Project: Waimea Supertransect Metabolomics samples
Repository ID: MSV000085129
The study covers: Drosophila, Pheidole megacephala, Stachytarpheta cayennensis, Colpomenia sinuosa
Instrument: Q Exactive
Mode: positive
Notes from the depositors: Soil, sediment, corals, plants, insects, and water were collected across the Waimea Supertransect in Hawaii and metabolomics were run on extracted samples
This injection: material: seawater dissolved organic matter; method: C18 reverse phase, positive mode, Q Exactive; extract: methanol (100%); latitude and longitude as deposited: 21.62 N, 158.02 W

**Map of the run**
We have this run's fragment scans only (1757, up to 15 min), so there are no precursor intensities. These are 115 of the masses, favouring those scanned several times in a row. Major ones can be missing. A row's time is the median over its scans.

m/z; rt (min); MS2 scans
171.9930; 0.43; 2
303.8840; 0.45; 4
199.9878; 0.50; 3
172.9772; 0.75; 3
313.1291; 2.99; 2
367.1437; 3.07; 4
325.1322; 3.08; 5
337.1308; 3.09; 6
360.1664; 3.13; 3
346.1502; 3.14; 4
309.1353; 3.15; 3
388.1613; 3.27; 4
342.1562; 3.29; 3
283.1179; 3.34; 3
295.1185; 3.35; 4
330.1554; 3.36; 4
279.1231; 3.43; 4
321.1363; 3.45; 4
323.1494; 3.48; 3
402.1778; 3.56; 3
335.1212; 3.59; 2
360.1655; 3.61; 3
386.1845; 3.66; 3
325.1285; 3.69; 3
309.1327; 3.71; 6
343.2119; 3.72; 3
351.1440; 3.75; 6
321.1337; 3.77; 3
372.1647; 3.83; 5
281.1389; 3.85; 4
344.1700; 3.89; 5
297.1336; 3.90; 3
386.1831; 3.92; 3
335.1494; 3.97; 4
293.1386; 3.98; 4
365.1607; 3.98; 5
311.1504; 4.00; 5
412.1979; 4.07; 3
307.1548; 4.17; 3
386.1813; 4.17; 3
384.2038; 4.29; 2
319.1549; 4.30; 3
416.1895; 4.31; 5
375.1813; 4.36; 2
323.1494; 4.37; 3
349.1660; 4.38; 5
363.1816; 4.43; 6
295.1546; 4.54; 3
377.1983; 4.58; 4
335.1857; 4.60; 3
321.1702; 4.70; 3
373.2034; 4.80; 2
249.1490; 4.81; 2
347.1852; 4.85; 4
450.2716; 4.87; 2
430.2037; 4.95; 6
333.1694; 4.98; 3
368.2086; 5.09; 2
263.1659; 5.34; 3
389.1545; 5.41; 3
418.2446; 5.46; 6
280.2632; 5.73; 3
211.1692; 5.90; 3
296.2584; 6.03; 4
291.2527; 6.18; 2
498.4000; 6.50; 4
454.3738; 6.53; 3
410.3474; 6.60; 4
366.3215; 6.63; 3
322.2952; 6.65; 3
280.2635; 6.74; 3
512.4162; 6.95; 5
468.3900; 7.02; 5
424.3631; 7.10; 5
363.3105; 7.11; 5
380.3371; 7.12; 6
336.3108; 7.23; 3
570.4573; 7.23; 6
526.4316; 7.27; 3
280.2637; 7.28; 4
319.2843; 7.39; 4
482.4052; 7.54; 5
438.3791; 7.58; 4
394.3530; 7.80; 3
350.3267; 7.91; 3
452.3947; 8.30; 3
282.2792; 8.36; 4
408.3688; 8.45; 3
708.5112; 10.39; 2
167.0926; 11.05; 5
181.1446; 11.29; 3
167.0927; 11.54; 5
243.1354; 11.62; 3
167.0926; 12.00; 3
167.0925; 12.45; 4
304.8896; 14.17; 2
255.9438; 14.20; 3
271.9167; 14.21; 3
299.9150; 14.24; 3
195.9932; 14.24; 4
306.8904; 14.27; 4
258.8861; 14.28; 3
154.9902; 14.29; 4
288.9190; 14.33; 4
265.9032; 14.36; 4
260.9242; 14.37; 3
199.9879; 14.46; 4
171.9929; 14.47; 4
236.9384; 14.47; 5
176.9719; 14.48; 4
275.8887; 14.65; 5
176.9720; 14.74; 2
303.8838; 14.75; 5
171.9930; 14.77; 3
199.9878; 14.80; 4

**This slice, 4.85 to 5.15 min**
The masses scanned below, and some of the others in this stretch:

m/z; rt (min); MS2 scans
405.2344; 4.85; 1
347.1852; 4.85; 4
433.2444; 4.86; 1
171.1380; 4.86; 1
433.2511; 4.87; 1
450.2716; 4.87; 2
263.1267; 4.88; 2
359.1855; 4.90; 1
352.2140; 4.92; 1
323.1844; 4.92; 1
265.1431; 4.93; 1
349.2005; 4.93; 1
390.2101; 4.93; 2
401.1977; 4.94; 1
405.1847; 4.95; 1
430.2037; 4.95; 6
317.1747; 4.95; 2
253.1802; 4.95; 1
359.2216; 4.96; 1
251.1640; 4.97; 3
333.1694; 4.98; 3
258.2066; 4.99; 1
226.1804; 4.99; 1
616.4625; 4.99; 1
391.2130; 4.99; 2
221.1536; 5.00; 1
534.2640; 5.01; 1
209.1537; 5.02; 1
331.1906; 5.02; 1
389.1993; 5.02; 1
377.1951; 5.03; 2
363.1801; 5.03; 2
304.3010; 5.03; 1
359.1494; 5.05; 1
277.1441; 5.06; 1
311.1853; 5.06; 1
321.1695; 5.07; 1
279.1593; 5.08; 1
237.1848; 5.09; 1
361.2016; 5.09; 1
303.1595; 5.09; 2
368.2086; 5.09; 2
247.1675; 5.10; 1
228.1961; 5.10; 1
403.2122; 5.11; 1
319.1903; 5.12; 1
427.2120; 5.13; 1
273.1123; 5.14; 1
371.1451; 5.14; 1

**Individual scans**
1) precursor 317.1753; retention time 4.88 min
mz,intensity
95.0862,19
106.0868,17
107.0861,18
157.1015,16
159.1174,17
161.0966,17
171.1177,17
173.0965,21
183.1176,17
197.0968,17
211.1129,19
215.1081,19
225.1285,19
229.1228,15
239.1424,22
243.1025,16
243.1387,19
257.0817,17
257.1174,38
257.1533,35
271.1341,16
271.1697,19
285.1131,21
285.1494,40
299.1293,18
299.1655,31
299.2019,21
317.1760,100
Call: Ion formula C19H25O4+; adduct and structure open. Estimated probability 1.00.
Annotated peaks:
  m/z 317.1760 precursor
  m/z 299.1655 C19H23O3+ (H2O lost)
  m/z 285.1494 C18H21O3+ (CH4O lost)
  m/z 271.1697 C18H23O2+ (CH2O2 lost)
  m/z 271.1341 C17H19O3+ (C2H6O lost)
  m/z 257.1174 C16H17O3+ (C3H8O lost)
  m/z 243.1387 C16H19O2+ (C3H6O2 lost)
  m/z 243.1025 C15H15O3+ (C4H10O lost)
  m/z 229.1228 C15H17O2+ (C4H8O2 lost)
  m/z 225.1285 C16H17O+ (C3H8O3 lost)
  m/z 215.1081 C14H15O2+ (C5H10O2 lost)
  m/z 211.1129 C15H15O+ (C4H10O3 lost)
  m/z 197.0968 C14H13O+ (C5H12O3 lost)
  m/z 183.1176 C14H15+ (C5H10O4 lost)
  m/z 173.0965 C12H13O+ (C7H12O3 lost)
  m/z 171.1177 C13H15+ (C6H10O4 lost)
  m/z 161.0966 C11H13O+ (C8H12O3 lost)
  m/z 159.1174 C12H15+ (C7H10O4 lost)
  m/z 157.1015 C12H13+ (C7H12O4 lost)
  m/z 107.0861 C8H11+
  m/z 95.0862 C7H11+

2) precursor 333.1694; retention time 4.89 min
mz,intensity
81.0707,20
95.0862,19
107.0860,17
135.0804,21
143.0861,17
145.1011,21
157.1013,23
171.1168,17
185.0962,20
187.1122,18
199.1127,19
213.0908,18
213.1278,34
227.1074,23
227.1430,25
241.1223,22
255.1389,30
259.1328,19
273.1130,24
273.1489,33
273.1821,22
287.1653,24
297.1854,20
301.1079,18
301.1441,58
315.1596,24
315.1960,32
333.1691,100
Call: Ion formula C19H25O5+; adduct and structure open. Estimated probability 1.00.
Annotated peaks:
  m/z 333.1691 precursor
  m/z 315.1596 C19H23O4+ (H2O lost)
  m/z 301.1441 C18H21O4+ (CH4O lost)
  m/z 287.1653 C18H23O3+ (CH2O2 lost)
  m/z 273.1489 C17H21O3+ (C2H4O2 lost)
  m/z 273.1130 C16H17O4+ (C3H8O lost)
  m/z 259.1328 C16H19O3+ (C3H6O2 lost)
  m/z 255.1389 C17H19O2+ (C2H6O3 lost)
  m/z 241.1223 C16H17O2+ (C3H8O3 lost)
  m/z 227.1430 C16H19O+ (C3H6O4 lost)
  m/z 227.1074 C15H15O2+ (C4H10O3 lost)
  m/z 213.1278 C15H17O+ (C4H8O4 lost)
  m/z 213.0908 C14H13O2+ (C5H12O3 lost)
  m/z 199.1127 C14H15O+ (C5H10O4 lost)
  m/z 187.1122 C13H15O+ (C6H10O4 lost)
  m/z 185.0962 C13H13O+ (C6H12O4 lost)
  m/z 171.1168 C13H15+ (C6H10O5 lost)
  m/z 157.1013 C12H13+ (C7H12O5 lost)
  m/z 145.1011 C11H13+ (C8H12O5 lost)
  m/z 143.0861 C11H11+ (C8H14O5 lost)
  m/z 135.0804 C9H11O+ (C10H14O4 lost)
  m/z 107.0860 C8H11+
  m/z 95.0862 C7H11+
  m/z 81.0707 C6H9+

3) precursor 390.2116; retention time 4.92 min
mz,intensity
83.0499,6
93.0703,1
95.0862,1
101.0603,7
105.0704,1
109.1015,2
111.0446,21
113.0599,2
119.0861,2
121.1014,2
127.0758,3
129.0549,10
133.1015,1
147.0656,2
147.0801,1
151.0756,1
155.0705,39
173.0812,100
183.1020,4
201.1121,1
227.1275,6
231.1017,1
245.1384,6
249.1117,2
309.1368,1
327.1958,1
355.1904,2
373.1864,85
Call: C18H32NO8+; most likely C18H28O8 as [M+NH4]+. No structure assigned. Estimated probability 0.99. Class: Carboxylic acids and derivatives.
Annotated peaks:
  m/z 373.1864 C18H29O8+ (NH3 lost)
  m/z 245.1384 C12H21O5+ (C6H11NO3 lost)
  m/z 227.1275 C12H19O4+ (C6H13NO4 lost)
  m/z 183.1020 C10H15O3+
  m/z 173.0812 C8H13O4+
  m/z 155.0705 C8H11O3+
  m/z 129.0549 C6H9O3+
  m/z 111.0446 C6H7O2+
  m/z 101.0603 C5H9O2+
  m/z 83.0499 C5H7O+
Chance of each structure for C18H28O8 [M+NH4]+:
  O=C1CCCCC(=O)OCCOC(=O)CCCCC(=O)OCCCCO1 (in silico), p=0.11
  something else, p=0.89

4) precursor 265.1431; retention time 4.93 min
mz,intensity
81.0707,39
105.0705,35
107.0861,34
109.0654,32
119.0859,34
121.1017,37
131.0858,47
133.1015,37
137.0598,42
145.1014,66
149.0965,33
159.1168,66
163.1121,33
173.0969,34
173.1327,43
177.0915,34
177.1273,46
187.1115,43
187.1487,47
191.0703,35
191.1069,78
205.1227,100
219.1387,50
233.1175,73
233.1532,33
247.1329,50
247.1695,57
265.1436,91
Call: Ion formula C15H21O4+; adduct and structure open. Estimated probability 1.00.
Annotated peaks:
  m/z 265.1436 precursor
  m/z 247.1329 C15H19O3+ (H2O lost)
  m/z 233.1175 C14H17O3+ (CH4O lost)
  m/z 219.1387 C14H19O2+ (CH2O2 lost)
  m/z 205.1227 C13H17O2+ (C2H4O2 lost)
  m/z 191.1069 C12H15O2+ (C3H6O2 lost)
  m/z 191.0703 C11H11O3+ (C4H10O lost)
  m/z 187.1487 C14H19+ (CH2O4 lost)
  m/z 187.1115 C13H15O+ (C2H6O3 lost)
  m/z 177.1273 C12H17O+ (C3H4O3 lost)
  m/z 177.0915 C11H13O2+ (C4H8O2 lost)
  m/z 173.1327 C13H17+ (C2H4O4 lost)
  m/z 173.0969 C12H13O+ (C3H8O3 lost)
  m/z 163.1121 C11H15O+ (C4H6O3 lost)
  m/z 159.1168 C12H15+ (C3H6O4 lost)
  m/z 149.0965 C10H13O+ (C5H8O3 lost)
  m/z 145.1014 C11H13+ (C4H8O4 lost)
  m/z 137.0598 C8H9O2+ (C7H12O2 lost)
  m/z 133.1015 C10H13+ (C5H8O4 lost)
  m/z 131.0858 C10H11+ (C5H10O4 lost)
  m/z 121.1017 C9H13+ (C6H8O4 lost)
  m/z 119.0859 C9H11+ (C6H10O4 lost)
  m/z 109.0654 C7H9O+ (C8H12O3 lost)
  m/z 107.0861 C8H11+ (C7H10O4 lost)
  m/z 105.0705 C8H9+ (C7H12O4 lost)
  m/z 81.0707 C6H9+ (C9H12O4 lost)

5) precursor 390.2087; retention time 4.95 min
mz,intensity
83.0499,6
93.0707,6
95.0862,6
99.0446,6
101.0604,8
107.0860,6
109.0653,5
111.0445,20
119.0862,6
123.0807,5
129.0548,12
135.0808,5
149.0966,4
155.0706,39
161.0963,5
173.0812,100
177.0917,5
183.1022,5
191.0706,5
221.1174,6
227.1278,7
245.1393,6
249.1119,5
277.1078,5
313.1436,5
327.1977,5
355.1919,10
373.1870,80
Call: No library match. No formula scored well. Low-mass fragments fit 119.0862 C9H11+, 111.0445 C6H7O2+, 109.0653 C7H9O+, 107.0860 C8H11+, 101.0604 C5H9O2+, 99.0446 C5H7O2+, 95.0862 C7H11+, 93.0707 C7H9+, 83.0499 C5H7O+.

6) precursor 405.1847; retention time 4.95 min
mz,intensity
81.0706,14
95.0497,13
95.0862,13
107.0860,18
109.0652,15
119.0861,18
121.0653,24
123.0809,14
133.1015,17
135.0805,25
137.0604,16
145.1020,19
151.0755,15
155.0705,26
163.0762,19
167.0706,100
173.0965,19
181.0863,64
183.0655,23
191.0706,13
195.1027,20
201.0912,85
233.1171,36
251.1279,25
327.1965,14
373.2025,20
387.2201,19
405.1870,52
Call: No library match. Ranked ion formulas (unconfirmed): C21H29N2O4S+ 0.46. Low-mass fragments fit 145.1020 C11H13+, 133.1015 C10H13+, 123.0809 C8H11O+, 121.0653 C8H9O+, 119.0861 C9H11+, 109.0652 C7H9O+, 107.0860 C8H11+, 95.0862 C7H11+, 95.0497 C6H7O+, 81.0706 C6H9+.

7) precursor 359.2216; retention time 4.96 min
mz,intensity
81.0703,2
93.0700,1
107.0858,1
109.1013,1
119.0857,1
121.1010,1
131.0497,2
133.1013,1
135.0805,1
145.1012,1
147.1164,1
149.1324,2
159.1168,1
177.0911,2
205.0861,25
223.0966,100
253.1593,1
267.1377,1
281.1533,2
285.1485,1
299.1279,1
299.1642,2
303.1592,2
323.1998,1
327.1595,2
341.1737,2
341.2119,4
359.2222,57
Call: Ion formula C22H31O4+; adduct and structure open. Estimated probability 1.00.
Annotated peaks:
  m/z 359.2222 precursor
  m/z 341.2119 C22H29O3+ (H2O lost)
  m/z 223.0966 C12H15O4+ (C10H16 lost)
  m/z 205.0861 C12H13O3+ (C10H18O lost)

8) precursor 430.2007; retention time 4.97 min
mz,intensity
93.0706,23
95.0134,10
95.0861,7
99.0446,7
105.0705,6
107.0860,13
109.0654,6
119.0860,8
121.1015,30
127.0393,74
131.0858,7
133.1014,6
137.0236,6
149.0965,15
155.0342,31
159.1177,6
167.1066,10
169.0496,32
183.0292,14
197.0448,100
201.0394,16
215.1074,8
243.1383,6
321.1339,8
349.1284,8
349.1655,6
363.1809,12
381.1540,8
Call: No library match. Ranked ion formulas (unconfirmed): C19H32N3O6S+ 0.30. Low-mass fragments fit 159.1177 C12H15+, 133.1014 C10H13+, 131.0858 C10H11+, 121.1015 C9H13+, 119.0860 C9H11+, 109.0654 C7H9O+, 107.0860 C8H11+, 105.0705 C8H9+, 99.0446 C5H7O2+, 95.0861 C7H11+, 95.0134 C5H3O2+, 93.0706 C7H9+.

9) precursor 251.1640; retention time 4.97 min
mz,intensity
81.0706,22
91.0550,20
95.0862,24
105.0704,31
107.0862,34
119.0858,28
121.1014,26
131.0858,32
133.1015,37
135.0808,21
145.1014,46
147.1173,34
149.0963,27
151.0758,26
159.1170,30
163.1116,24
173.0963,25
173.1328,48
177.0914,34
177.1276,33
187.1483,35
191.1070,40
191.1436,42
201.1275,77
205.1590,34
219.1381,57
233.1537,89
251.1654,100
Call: Level 3: related to the [M+H-H2O]+ ion of artemisinin, CC1CCC2C(C)C(=O)OC3OC4(C)CCC1C32OO4, with +H2 -O (-13.9793 Da). That gives C15H23O3+. The scaffold is a hypothesis.
Annotated peaks:
  m/z 251.1654 precursor
  m/z 233.1537 C15H21O2+ (H2O lost)
  m/z 219.1381 C14H19O2+ (CH4O lost)
  m/z 205.1590 C14H21O+ (CH2O2 lost)
  m/z 201.1275 C14H17O+
  m/z 191.1436 C13H19O+ (C2H4O2 lost)
  m/z 191.1070 C12H15O2+ (C3H8O lost)
  m/z 187.1483 C14H19+ (CH2O2 + H2O lost)
  m/z 177.1276 C12H17O+ (C3H6O2 lost)
  m/z 177.0914 C11H13O2+ (C4H10O lost)
  m/z 173.1328 C13H17+ (C2H6O3 lost)
  m/z 173.0963 C12H13O+
  m/z 163.1116 C11H15O+ (C4H8O2 lost)
  m/z 159.1170 C12H15+ (C3H8O3 lost)
  m/z 151.0758 C9H11O2+ (C6H12O lost)
  m/z 149.0963 C10H13O+ (C5H10O2 lost)
  m/z 147.1173 C11H15+ (C4H8O3 lost)
  m/z 145.1014 C11H13+ (C4H10O3 lost)
  m/z 135.0808 C9H11O+ (C6H12O2 lost)
  m/z 133.1015 C10H13+ (C5H10O3 lost)
  m/z 131.0858 C10H11+ (C5H12O3 lost)
  m/z 121.1014 C9H13+ (C6H10O3 lost)
  m/z 119.0858 C9H11+ (C6H12O3 lost)
  m/z 107.0862 C8H11+ (C7H12O3 lost)
  m/z 105.0704 C8H9+ (C7H14O3 lost)
  m/z 95.0862 C7H11+ (C8H12O3 lost)
  m/z 91.0550 C7H7+ (C8H16O3 lost)
  m/z 81.0706 C6H9+ (C9H14O3 lost)

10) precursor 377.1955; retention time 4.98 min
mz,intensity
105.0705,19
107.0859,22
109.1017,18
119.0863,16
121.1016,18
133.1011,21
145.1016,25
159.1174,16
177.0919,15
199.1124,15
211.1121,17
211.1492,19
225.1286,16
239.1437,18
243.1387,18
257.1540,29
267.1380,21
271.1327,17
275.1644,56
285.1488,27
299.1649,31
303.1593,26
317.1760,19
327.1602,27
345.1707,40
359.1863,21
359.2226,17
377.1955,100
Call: Ion formula C21H29O6+; adduct and structure open. Estimated probability 1.00.
Annotated peaks:
  m/z 377.1955 precursor
  m/z 359.1863 C21H27O5+ (H2O lost)
  m/z 345.1707 C20H25O5+ (CH4O lost)
  m/z 327.1602 C20H23O4+
  m/z 317.1760 C19H25O4+ (C2H4O2 lost)
  m/z 303.1593 C18H23O4+ (C3H6O2 lost)
  m/z 299.1649 C19H23O3+ (C2H6O3 lost)
  m/z 285.1488 C18H21O3+ (C3H8O3 lost)
  m/z 275.1644 C17H23O3+ (C4H6O3 lost)
  m/z 271.1327 C17H19O3+ (C4H10O3 lost)
  m/z 267.1380 C18H19O2+
  m/z 257.1540 C17H21O2+ (C4H8O4 lost)
  m/z 243.1387 C16H19O2+ (C5H10O4 lost)
  m/z 239.1437 C17H19O+ (C4H10O5 lost)
  m/z 225.1286 C16H17O+ (C5H12O5 lost)
  m/z 211.1492 C16H19+ (C5H10O6 lost)
  m/z 211.1121 C15H15O+ (C6H14O5 lost)
  m/z 199.1124 C14H15O+ (C7H14O5 lost)
  m/z 177.0919 C11H13O2+
  m/z 159.1174 C12H15+
  m/z 145.1016 C11H13+
  m/z 133.1011 C10H13+
  m/z 121.1016 C9H13+
  m/z 119.0863 C9H11+
  m/z 109.1017 C8H13+
  m/z 107.0859 C8H11+
  m/z 105.0705 C8H9+

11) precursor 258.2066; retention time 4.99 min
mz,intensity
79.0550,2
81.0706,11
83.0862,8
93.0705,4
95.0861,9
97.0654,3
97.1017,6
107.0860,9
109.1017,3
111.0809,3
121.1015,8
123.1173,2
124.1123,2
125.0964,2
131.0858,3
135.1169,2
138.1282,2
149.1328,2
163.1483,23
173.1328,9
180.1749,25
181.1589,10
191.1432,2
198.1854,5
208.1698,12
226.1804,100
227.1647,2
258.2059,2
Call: C14H28NO3+; most likely C14H27NO3 as [M+H]+. No structure assigned. Estimated probability 0.99. Class: Fatty Acyls.
Annotated peaks:
  m/z 258.2059 precursor
  m/z 226.1804 C13H24NO2+ (CH4O lost)
  m/z 208.1698 C13H22NO+
  m/z 198.1854 C12H24NO+ (C2H4O2 lost)
  m/z 181.1589 C12H21O+ (C2H7NO2 lost)
  m/z 180.1749 C12H22N+ (C2H6O3 lost)
  m/z 173.1328 C13H17+
  m/z 163.1483 C12H19+
  m/z 121.1015 C9H13+
  m/z 107.0860 C8H11+
  m/z 97.1017 C7H13+ (C7H15NO3 lost)
  m/z 95.0861 C7H11+ (C7H17NO3 lost)
  m/z 93.0705 C7H9+
  m/z 83.0862 C6H11+ (C8H17NO3 lost)
  m/z 81.0706 C6H9+ (C8H19NO3 lost)
Chance of each structure for C14H27NO3 [M+H]+:
  COC(=O)CCCCCCCCCCCC(N)=O (in silico), p=0.09
  14-amino-14-oxotetradecanoic acid, NC(=O)CCCCCCCCCCCCC(=O)O (in silico), p=0.03
  something else, p=0.88

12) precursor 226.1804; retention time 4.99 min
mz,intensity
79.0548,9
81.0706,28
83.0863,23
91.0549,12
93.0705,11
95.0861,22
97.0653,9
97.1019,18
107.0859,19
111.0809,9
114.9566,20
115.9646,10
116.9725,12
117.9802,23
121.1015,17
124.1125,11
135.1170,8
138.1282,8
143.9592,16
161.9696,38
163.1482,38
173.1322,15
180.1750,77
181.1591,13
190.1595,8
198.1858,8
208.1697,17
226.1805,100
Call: Ion formula C13H24NO2+; adduct and structure open. Estimated probability 1.00.
Annotated peaks:
  m/z 226.1805 precursor
  m/z 208.1697 C13H22NO+ (H2O lost)
  m/z 198.1858 C12H24NO+ (CO lost)
  m/z 190.1595 C13H20N+ (2 H2O lost)
  m/z 181.1591 C12H21O+ (CH3NO lost)
  m/z 180.1750 C12H22N+ (CH2O2 lost)
  m/z 173.1322 C13H17+ (2 H2O + NH3 lost)
  m/z 163.1482 C12H19+ (CH5NO2 lost)
  m/z 138.1282 C9H16N+ (C4H8O2 lost)
  m/z 135.1170 C10H15+ (C3H9NO2 lost)
  m/z 124.1125 C8H14N+ (C5H10O2 lost)
  m/z 121.1015 C9H13+ (C4H11NO2 lost)
  m/z 111.0809 C7H11O+ (C6H13NO lost)
  m/z 107.0859 C8H11+ (C5H13NO2 lost)
  m/z 97.1019 C7H13+ (C6H11NO2 lost)
  m/z 97.0653 C6H9O+ (C7H15NO lost)
  m/z 95.0861 C7H11+ (C6H13NO2 lost)
  m/z 93.0705 C7H9+ (C6H15NO2 lost)
  m/z 91.0549 C7H7+
  m/z 83.0863 C6H11+ (C7H13NO2 lost)
  m/z 81.0706 C6H9+ (C7H15NO2 lost)
  m/z 79.0548 C6H7+ (C7H17NO2 lost)
Chance of each structure:
  13-amino-13-oxotridecanoic acid, NC(=O)CCCCCCCCCCCC(=O)O as [M+H-H2O]+ (in silico), p=0.09
  azacyclotetradecane-2,14-dione, O=C1CCCCCCCCCCCC(=O)N1 as [M+H]+, p=0.05
  something else, p=0.86

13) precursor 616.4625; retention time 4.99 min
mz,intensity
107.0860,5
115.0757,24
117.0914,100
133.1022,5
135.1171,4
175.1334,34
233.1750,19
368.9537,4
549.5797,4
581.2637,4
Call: [M+NH4]+ of C30H62O11: PPG (10), CC(O)COC(C)COC(C)COC(C)COC(C)COC(C)COC(C)COC(C)COC(C)COC(C)CO, or an isomer much like it. Estimated probability 0.92. Class: Organooxygen compounds.
Annotated peaks:
  m/z 233.1750 C12H25O4+
  m/z 175.1334 C9H19O3+
  m/z 133.1022 C10H13+
  m/z 117.0914 C6H13O2+
  m/z 115.0757 C6H11O2+
  m/z 107.0860 C8H11+
Chance of each structure for C30H62O11 [M+NH4]+:
  PPG (10), CC(O)COC(C)COC(C)COC(C)COC(C)COC(C)COC(C)COC(C)COC(C)COC(C)CO, p=0.40
  CC(O)COC(C)COC(C)COC(C)COC(C)COCC(C)OCC(C)OCC(C)OCC(C)OCC(C)O, p=0.10
  something else, p=0.50

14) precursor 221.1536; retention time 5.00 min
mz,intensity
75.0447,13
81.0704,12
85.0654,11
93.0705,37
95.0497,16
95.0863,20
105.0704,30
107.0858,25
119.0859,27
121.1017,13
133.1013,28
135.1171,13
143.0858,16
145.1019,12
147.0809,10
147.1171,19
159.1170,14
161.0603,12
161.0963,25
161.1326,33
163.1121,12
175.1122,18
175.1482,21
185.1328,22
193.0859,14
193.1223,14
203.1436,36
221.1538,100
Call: Ion formula C14H21O2+; adduct and structure open. Estimated probability 0.99.
Annotated peaks:
  m/z 221.1538 precursor
  m/z 203.1436 C14H19O+ (H2O lost)
  m/z 193.1223 C12H17O2+ (C2H4 lost)
  m/z 185.1328 C14H17+ (2 H2O lost)
  m/z 175.1482 C13H19+ (CH2O2 lost)
  m/z 175.1122 C12H15O+ (C2H6O lost)
  m/z 163.1121 C11H15O+ (C3H6O lost)
  m/z 161.1326 C12H17+ (C2H4O2 lost)
  m/z 161.0963 C11H13O+ (C3H8O lost)
  m/z 159.1170 C12H15+ (C2H6O2 lost)
  m/z 147.1171 C11H15+ (C3H6O2 lost)
  m/z 147.0809 C10H11O+ (C4H10O lost)
  m/z 145.1019 C11H13+ (C3H8O2 lost)
  m/z 143.0858 C11H11+
  m/z 135.1171 C10H15+ (C4H6O2 lost)
  m/z 133.1013 C10H13+ (C4H8O2 lost)
  m/z 121.1017 C9H13+ (C5H8O2 lost)
  m/z 119.0859 C9H11+ (C5H10O2 lost)
  m/z 107.0858 C8H11+ (C6H10O2 lost)
  m/z 105.0704 C8H9+ (C6H12O2 lost)
  m/z 95.0863 C7H11+ (C7H10O2 lost)
  m/z 95.0497 C6H7O+ (C8H14O lost)
  m/z 93.0705 C7H9+ (C7H12O2 lost)
  m/z 85.0654 C5H9O+ (C9H12O lost)
  m/z 81.0704 C6H9+ (C8H12O2 lost)
  m/z 75.0447 C3H7O2+ (C11H14 lost)

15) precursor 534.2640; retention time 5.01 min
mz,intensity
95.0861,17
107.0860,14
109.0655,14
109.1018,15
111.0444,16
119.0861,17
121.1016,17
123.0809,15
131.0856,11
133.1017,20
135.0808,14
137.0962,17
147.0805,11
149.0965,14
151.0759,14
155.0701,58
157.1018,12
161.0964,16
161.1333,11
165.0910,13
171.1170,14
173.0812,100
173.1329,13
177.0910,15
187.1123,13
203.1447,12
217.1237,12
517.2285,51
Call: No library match. Ranked ion formulas (unconfirmed): C35H36NO4+ 0.56. Under C35H36NO4+: peaks explained: 217.1237 C14H17O2+, 203.1447 C14H19O+, 187.1123 C13H15O+, 177.0910 C11H13O2+, 173.1329 C13H17+, 173.0812 C8H13O4+, 171.1170 C13H15+, 165.0910 C10H13O2+, 161.1333 C12H17+, 161.0964 C11H13O+, 157.1018 C12H13+, 155.0701 C8H11O3+, 151.0759 C9H11O2+, 149.0965 C10H13O+, 147.0805 C10H11O+, 137.0962 C9H13O+, 135.0808 C9H11O+, 133.1017 C10H13+, 131.0856 C10H11+, 123.0809 C8H11O+, 121.1016 C9H13+, 119.0861 C9H11+, 111.0444 C6H7O2+, 109.1018 C8H13+, 109.0655 C7H9O+, 107.0860 C8H11+, 95.0861 C7H11+.

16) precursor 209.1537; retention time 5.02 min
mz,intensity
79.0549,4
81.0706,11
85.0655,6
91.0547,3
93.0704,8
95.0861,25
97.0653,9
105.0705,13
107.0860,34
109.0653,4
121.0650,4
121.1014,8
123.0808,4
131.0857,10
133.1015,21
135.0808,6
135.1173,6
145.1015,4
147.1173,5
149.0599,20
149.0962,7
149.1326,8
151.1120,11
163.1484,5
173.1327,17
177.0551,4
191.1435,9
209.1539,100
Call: Ion formula C13H21O2+; adduct and structure open. Estimated probability 1.00.
Annotated peaks:
  m/z 209.1539 precursor
  m/z 191.1435 C13H19O+ (H2O lost)
  m/z 173.1327 C13H17+ (2 H2O lost)
  m/z 163.1484 C12H19+ (CH2O2 lost)
  m/z 151.1120 C10H15O+ (C3H6O lost)
  m/z 149.1326 C11H17+ (C2H4O2 lost)
  m/z 149.0962 C10H13O+ (C3H8O lost)
  m/z 147.1173 C11H15+ (C2H6O2 lost)
  m/z 145.1015 C11H13+
  m/z 135.1173 C10H15+ (C3H6O2 lost)
  m/z 135.0808 C9H11O+ (C4H10O lost)
  m/z 133.1015 C10H13+ (C3H8O2 lost)
  m/z 131.0857 C10H11+
  m/z 123.0808 C8H11O+ (C5H10O lost)
  m/z 121.1014 C9H13+ (C4H8O2 lost)
  m/z 121.0650 C8H9O+ (C5H12O lost)
  m/z 109.0653 C7H9O+ (C6H12O lost)
  m/z 107.0860 C8H11+ (C5H10O2 lost)
  m/z 105.0705 C8H9+ (C5H12O2 lost)
  m/z 97.0653 C6H9O+ (C7H12O lost)
  m/z 95.0861 C7H11+ (C6H10O2 lost)
  m/z 93.0704 C7H9+ (C6H12O2 lost)
  m/z 91.0547 C7H7+ (C6H14O2 lost)
  m/z 85.0655 C5H9O+ (C8H12O lost)
  m/z 81.0706 C6H9+ (C7H12O2 lost)
  m/z 79.0549 C6H7+ (C7H14O2 lost)

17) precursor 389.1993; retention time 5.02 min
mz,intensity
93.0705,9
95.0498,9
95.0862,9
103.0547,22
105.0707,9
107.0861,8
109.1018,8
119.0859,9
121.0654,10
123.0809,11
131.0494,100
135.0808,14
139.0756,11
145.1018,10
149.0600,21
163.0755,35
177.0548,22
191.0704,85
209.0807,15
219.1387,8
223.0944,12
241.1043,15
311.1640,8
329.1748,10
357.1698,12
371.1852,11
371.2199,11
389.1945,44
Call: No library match. Ranked ion formulas (unconfirmed): C19H33O6S+ 0.23. Low-mass fragments fit 145.1018 C11H13+, 123.0809 C8H11O+, 121.0654 C8H9O+, 119.0859 C9H11+, 109.1018 C8H13+, 107.0861 C8H11+, 105.0707 C8H9+, 103.0547 C8H7+, 95.0862 C7H11+, 95.0498 C6H7O+, 93.0705 C7H9+.

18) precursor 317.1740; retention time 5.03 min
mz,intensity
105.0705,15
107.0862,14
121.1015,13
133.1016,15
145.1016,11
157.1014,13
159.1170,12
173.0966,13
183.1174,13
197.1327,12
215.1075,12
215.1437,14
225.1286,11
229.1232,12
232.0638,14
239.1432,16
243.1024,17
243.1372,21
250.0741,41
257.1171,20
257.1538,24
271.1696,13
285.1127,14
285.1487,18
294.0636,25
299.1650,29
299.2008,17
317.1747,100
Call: Ion formula C19H25O4+; adduct and structure open. Estimated probability 1.00.
Annotated peaks:
  m/z 317.1747 precursor
  m/z 299.1650 C19H23O3+ (H2O lost)
  m/z 285.1487 C18H21O3+ (CH4O lost)
  m/z 271.1696 C18H23O2+ (CH2O2 lost)
  m/z 257.1538 C17H21O2+ (C2H4O2 lost)
  m/z 257.1171 C16H17O3+ (C3H8O lost)
  m/z 243.1024 C15H15O3+ (C4H10O lost)
  m/z 239.1432 C17H19O+ (C2H6O3 lost)
  m/z 229.1232 C15H17O2+ (C4H8O2 lost)
  m/z 225.1286 C16H17O+ (C3H8O3 lost)
  m/z 215.1437 C15H19O+ (C4H6O3 lost)
  m/z 215.1075 C14H15O2+ (C5H10O2 lost)
  m/z 197.1327 C15H17+ (C4H8O4 lost)
  m/z 183.1174 C14H15+ (C5H10O4 lost)
  m/z 173.0966 C12H13O+ (C7H12O3 lost)
  m/z 159.1170 C12H15+ (C7H10O4 lost)
  m/z 157.1014 C12H13+ (C7H12O4 lost)
  m/z 145.1016 C11H13+ (C8H12O4 lost)
  m/z 133.1016 C10H13+ (C9H12O4 lost)
  m/z 121.1015 C9H13+ (C10H12O4 lost)
  m/z 107.0862 C8H11+
  m/z 105.0705 C8H9+

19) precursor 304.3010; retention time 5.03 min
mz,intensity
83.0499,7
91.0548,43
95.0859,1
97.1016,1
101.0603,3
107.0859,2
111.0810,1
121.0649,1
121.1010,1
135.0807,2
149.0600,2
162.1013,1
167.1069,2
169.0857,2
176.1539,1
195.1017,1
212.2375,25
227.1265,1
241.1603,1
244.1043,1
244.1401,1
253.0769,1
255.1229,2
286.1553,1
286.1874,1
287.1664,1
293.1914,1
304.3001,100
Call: Ion formula C21H38N+; adduct and structure open. Estimated probability 0.98. Class: Benzene and substituted derivatives. This scan alone may not settle the call.
Annotated peaks:
  m/z 304.3001 precursor
  m/z 212.2375 C14H30N+ (C7H8 lost)
  m/z 107.0859 C8H11+ (C13H27N lost)
  m/z 91.0548 C7H7+

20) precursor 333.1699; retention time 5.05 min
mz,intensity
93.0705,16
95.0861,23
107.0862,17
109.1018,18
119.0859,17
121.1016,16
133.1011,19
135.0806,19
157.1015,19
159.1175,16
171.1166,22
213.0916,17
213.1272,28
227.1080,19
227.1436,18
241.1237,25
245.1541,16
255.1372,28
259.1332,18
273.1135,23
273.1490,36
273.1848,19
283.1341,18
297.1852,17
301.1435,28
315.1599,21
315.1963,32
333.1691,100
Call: Ion formula C19H25O5+; adduct and structure open. Estimated probability 1.00.
Annotated peaks:
  m/z 333.1691 precursor
  m/z 315.1599 C19H23O4+ (H2O lost)
  m/z 301.1435 C18H21O4+ (CH4O lost)
  m/z 283.1341 C18H19O3+
  m/z 273.1490 C17H21O3+ (C2H4O2 lost)
  m/z 273.1135 C16H17O4+ (C3H8O lost)
  m/z 259.1332 C16H19O3+ (C3H6O2 lost)
  m/z 245.1541 C16H21O2+ (C3H4O3 lost)
  m/z 241.1237 C16H17O2+ (C3H8O3 lost)
  m/z 227.1436 C16H19O+ (C3H6O4 lost)
  m/z 227.1080 C15H15O2+ (C4H10O3 lost)
  m/z 213.1272 C15H17O+ (C4H8O4 lost)
  m/z 213.0916 C14H13O2+ (C5H12O3 lost)
  m/z 171.1166 C13H15+ (C6H10O5 lost)
  m/z 159.1175 C12H15+ (C7H10O5 lost)
  m/z 157.1015 C12H13+ (C7H12O5 lost)
  m/z 135.0806 C9H11O+ (C10H14O4 lost)
  m/z 133.1011 C10H13+
  m/z 121.1016 C9H13+
  m/z 119.0859 C9H11+
  m/z 109.1018 C8H13+
  m/z 107.0862 C8H11+
  m/z 95.0861 C7H11+
  m/z 93.0705 C7H9+

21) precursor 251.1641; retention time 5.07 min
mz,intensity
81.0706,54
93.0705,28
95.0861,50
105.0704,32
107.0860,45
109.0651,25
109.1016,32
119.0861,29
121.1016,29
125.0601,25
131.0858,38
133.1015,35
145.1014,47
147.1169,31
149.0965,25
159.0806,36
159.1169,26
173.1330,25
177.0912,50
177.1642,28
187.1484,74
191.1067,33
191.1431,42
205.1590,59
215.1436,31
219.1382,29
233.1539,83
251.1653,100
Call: C15H23O3+; most likely C15H22O3 as [M+H]+. No structure assigned. Estimated probability 0.84.
Annotated peaks:
  m/z 251.1653 precursor
  m/z 233.1539 C15H21O2+ (H2O lost)
  m/z 219.1382 C14H19O2+ (CH4O lost)
  m/z 215.1436 C15H19O+ (2 H2O lost)
  m/z 205.1590 C14H21O+ (CH2O2 lost)
  m/z 191.1431 C13H19O+ (C2H4O2 lost)
  m/z 191.1067 C12H15O2+ (C3H8O lost)
  m/z 187.1484 C14H19+ (CH2O2 + H2O lost)
  m/z 177.1642 C13H21+ (C2H2O3 lost)
  m/z 177.0912 C11H13O2+ (C4H10O lost)
  m/z 173.1330 C13H17+ (C2H6O3 lost)
  m/z 159.1169 C12H15+ (C3H8O3 lost)
  m/z 149.0965 C10H13O+ (C5H10O2 lost)
  m/z 147.1169 C11H15+ (C4H8O3 lost)
  m/z 145.1014 C11H13+ (C4H10O3 lost)
  m/z 133.1015 C10H13+ (C5H10O3 lost)
  m/z 131.0858 C10H11+ (C5H12O3 lost)
  m/z 125.0601 C7H9O2+ (C8H14O lost)
  m/z 121.1016 C9H13+ (C6H10O3 lost)
  m/z 119.0861 C9H11+ (C6H12O3 lost)
  m/z 109.1016 C8H13+ (C7H10O3 lost)
  m/z 109.0651 C7H9O+ (C8H14O2 lost)
  m/z 107.0860 C8H11+ (C7H12O3 lost)
  m/z 105.0704 C8H9+ (C7H14O3 lost)
  m/z 95.0861 C7H11+ (C8H12O3 lost)
  m/z 93.0705 C7H9+ (C8H14O3 lost)
  m/z 81.0706 C6H9+ (C9H14O3 lost)

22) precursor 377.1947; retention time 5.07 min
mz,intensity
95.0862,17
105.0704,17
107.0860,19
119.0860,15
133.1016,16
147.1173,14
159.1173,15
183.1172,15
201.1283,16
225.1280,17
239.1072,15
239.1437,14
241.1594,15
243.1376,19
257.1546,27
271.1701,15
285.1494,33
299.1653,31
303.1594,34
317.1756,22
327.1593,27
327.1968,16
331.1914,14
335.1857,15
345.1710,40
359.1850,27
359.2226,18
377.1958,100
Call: Ion formula C21H29O6+; adduct and structure open. Estimated probability 1.00.
Annotated peaks:
  m/z 377.1958 precursor
  m/z 359.1850 C21H27O5+ (H2O lost)
  m/z 345.1710 C20H25O5+ (CH4O lost)
  m/z 335.1857 C19H27O5+ (C2H2O lost)
  m/z 331.1914 C20H27O4+ (CH2O2 lost)
  m/z 327.1593 C20H23O4+
  m/z 317.1756 C19H25O4+ (C2H4O2 lost)
  m/z 303.1594 C18H23O4+ (C3H6O2 lost)
  m/z 299.1653 C19H23O3+ (C2H6O3 lost)
  m/z 285.1494 C18H21O3+ (C3H8O3 lost)
  m/z 271.1701 C18H23O2+ (C3H6O4 lost)
  m/z 257.1546 C17H21O2+ (C4H8O4 lost)
  m/z 243.1376 C16H19O2+ (C5H10O4 lost)
  m/z 241.1594 C17H21O+ (C4H8O5 lost)
  m/z 239.1437 C17H19O+ (C4H10O5 lost)
  m/z 225.1280 C16H17O+ (C5H12O5 lost)
  m/z 201.1283 C14H17O+ (C7H12O5 lost)
  m/z 183.1172 C14H15+ (C7H14O6 lost)
  m/z 159.1173 C12H15+
  m/z 147.1173 C11H15+
  m/z 133.1016 C10H13+
  m/z 119.0860 C9H11+
  m/z 107.0860 C8H11+
  m/z 105.0704 C8H9+
  m/z 95.0862 C7H11+

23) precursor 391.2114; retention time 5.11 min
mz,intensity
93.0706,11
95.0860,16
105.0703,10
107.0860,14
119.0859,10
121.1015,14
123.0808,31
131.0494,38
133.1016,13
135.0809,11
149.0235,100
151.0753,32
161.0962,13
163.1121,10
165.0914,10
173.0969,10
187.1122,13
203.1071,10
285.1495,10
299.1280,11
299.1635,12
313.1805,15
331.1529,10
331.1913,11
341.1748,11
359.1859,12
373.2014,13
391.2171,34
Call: Ion formula C22H31O6+; adduct and structure open. This scan alone may not settle the call. Estimated probability 0.98.
Annotated peaks:
  m/z 391.2171 precursor
  m/z 373.2014 C22H29O5+ (H2O lost)
  m/z 359.1859 C21H27O5+ (CH4O lost)
  m/z 341.1748 C21H25O4+
  m/z 331.1913 C20H27O4+ (C2H4O2 lost)
  m/z 313.1805 C20H25O3+ (C2H6O3 lost)
  m/z 285.1495 C18H21O3+ (C4H10O3 lost)
  m/z 203.1071 C13H15O2+ (C9H16O4 lost)
  m/z 187.1122 C13H15O+
  m/z 173.0969 C12H13O+
  m/z 165.0914 C10H13O2+
  m/z 163.1121 C11H15O+
  m/z 161.0962 C11H13O+
  m/z 151.0753 C9H11O2+
  m/z 149.0235 C8H5O3+
  m/z 135.0809 C9H11O+
  m/z 133.1016 C10H13+
  m/z 131.0494 C9H7O+
  m/z 123.0808 C8H11O+
  m/z 121.1015 C9H13+
  m/z 119.0859 C9H11+
  m/z 107.0860 C8H11+
  m/z 105.0703 C8H9+
  m/z 95.0860 C7H11+
  m/z 93.0706 C7H9+

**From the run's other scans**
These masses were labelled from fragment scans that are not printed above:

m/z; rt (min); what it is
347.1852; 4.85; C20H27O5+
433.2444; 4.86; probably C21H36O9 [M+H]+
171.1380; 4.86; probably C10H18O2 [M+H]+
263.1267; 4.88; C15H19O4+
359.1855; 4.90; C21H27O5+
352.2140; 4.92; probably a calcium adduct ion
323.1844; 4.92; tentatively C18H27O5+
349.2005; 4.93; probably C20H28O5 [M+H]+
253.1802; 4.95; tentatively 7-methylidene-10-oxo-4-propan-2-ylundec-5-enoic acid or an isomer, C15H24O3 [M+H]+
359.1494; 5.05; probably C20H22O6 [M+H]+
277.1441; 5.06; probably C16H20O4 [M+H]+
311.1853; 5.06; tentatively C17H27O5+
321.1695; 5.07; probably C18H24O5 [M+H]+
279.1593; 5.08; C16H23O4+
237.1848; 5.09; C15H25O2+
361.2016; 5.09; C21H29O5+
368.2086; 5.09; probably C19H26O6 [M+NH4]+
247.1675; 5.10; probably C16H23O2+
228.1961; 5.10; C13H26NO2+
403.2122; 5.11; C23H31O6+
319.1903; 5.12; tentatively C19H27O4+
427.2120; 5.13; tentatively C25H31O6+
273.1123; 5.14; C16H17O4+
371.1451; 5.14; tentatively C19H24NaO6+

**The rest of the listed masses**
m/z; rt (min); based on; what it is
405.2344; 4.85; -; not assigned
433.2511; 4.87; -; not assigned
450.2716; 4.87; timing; probably [M+NH4]+ of the molecule that gives 433.2444 (C21H36O9)
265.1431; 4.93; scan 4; C15H21O4+
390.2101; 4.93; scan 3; probably C18H28O8 [M+NH4]+
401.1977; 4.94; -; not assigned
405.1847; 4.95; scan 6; not assigned
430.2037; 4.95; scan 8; not assigned
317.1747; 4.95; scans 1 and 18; C19H25O4+
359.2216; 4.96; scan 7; C22H31O4+
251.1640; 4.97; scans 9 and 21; probably C15H22O3 [M+H]+
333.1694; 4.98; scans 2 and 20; C19H25O5+
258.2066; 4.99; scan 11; probably C14H27NO3 [M+H]+
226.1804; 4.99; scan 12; C13H24NO2+
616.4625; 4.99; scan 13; PPG (10) or an isomer, C30H62O11 [M+NH4]+, usually a lab contaminant
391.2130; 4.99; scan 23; probably C22H31O6+
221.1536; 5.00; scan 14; C14H21O2+
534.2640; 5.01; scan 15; not assigned
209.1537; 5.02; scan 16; C13H21O2+
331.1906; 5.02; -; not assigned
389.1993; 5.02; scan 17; not assigned
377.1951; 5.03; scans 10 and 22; C21H29O6+
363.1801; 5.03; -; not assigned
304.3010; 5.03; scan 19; probably C21H38N+
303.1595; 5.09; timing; probably [M+H-H2O]+ of the molecule that gives 321.1695 (C18H24O5)

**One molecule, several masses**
- At 4.86 min, 2 masses probably come from one molecule, C21H36O9: 433.2444 [M+H]+ and 450.2716 [M+NH4]+.
- At 5.07 min, 2 masses probably come from one molecule, C18H24O5: 321.1695 [M+H]+ and 303.1595 [M+H-H2O]+.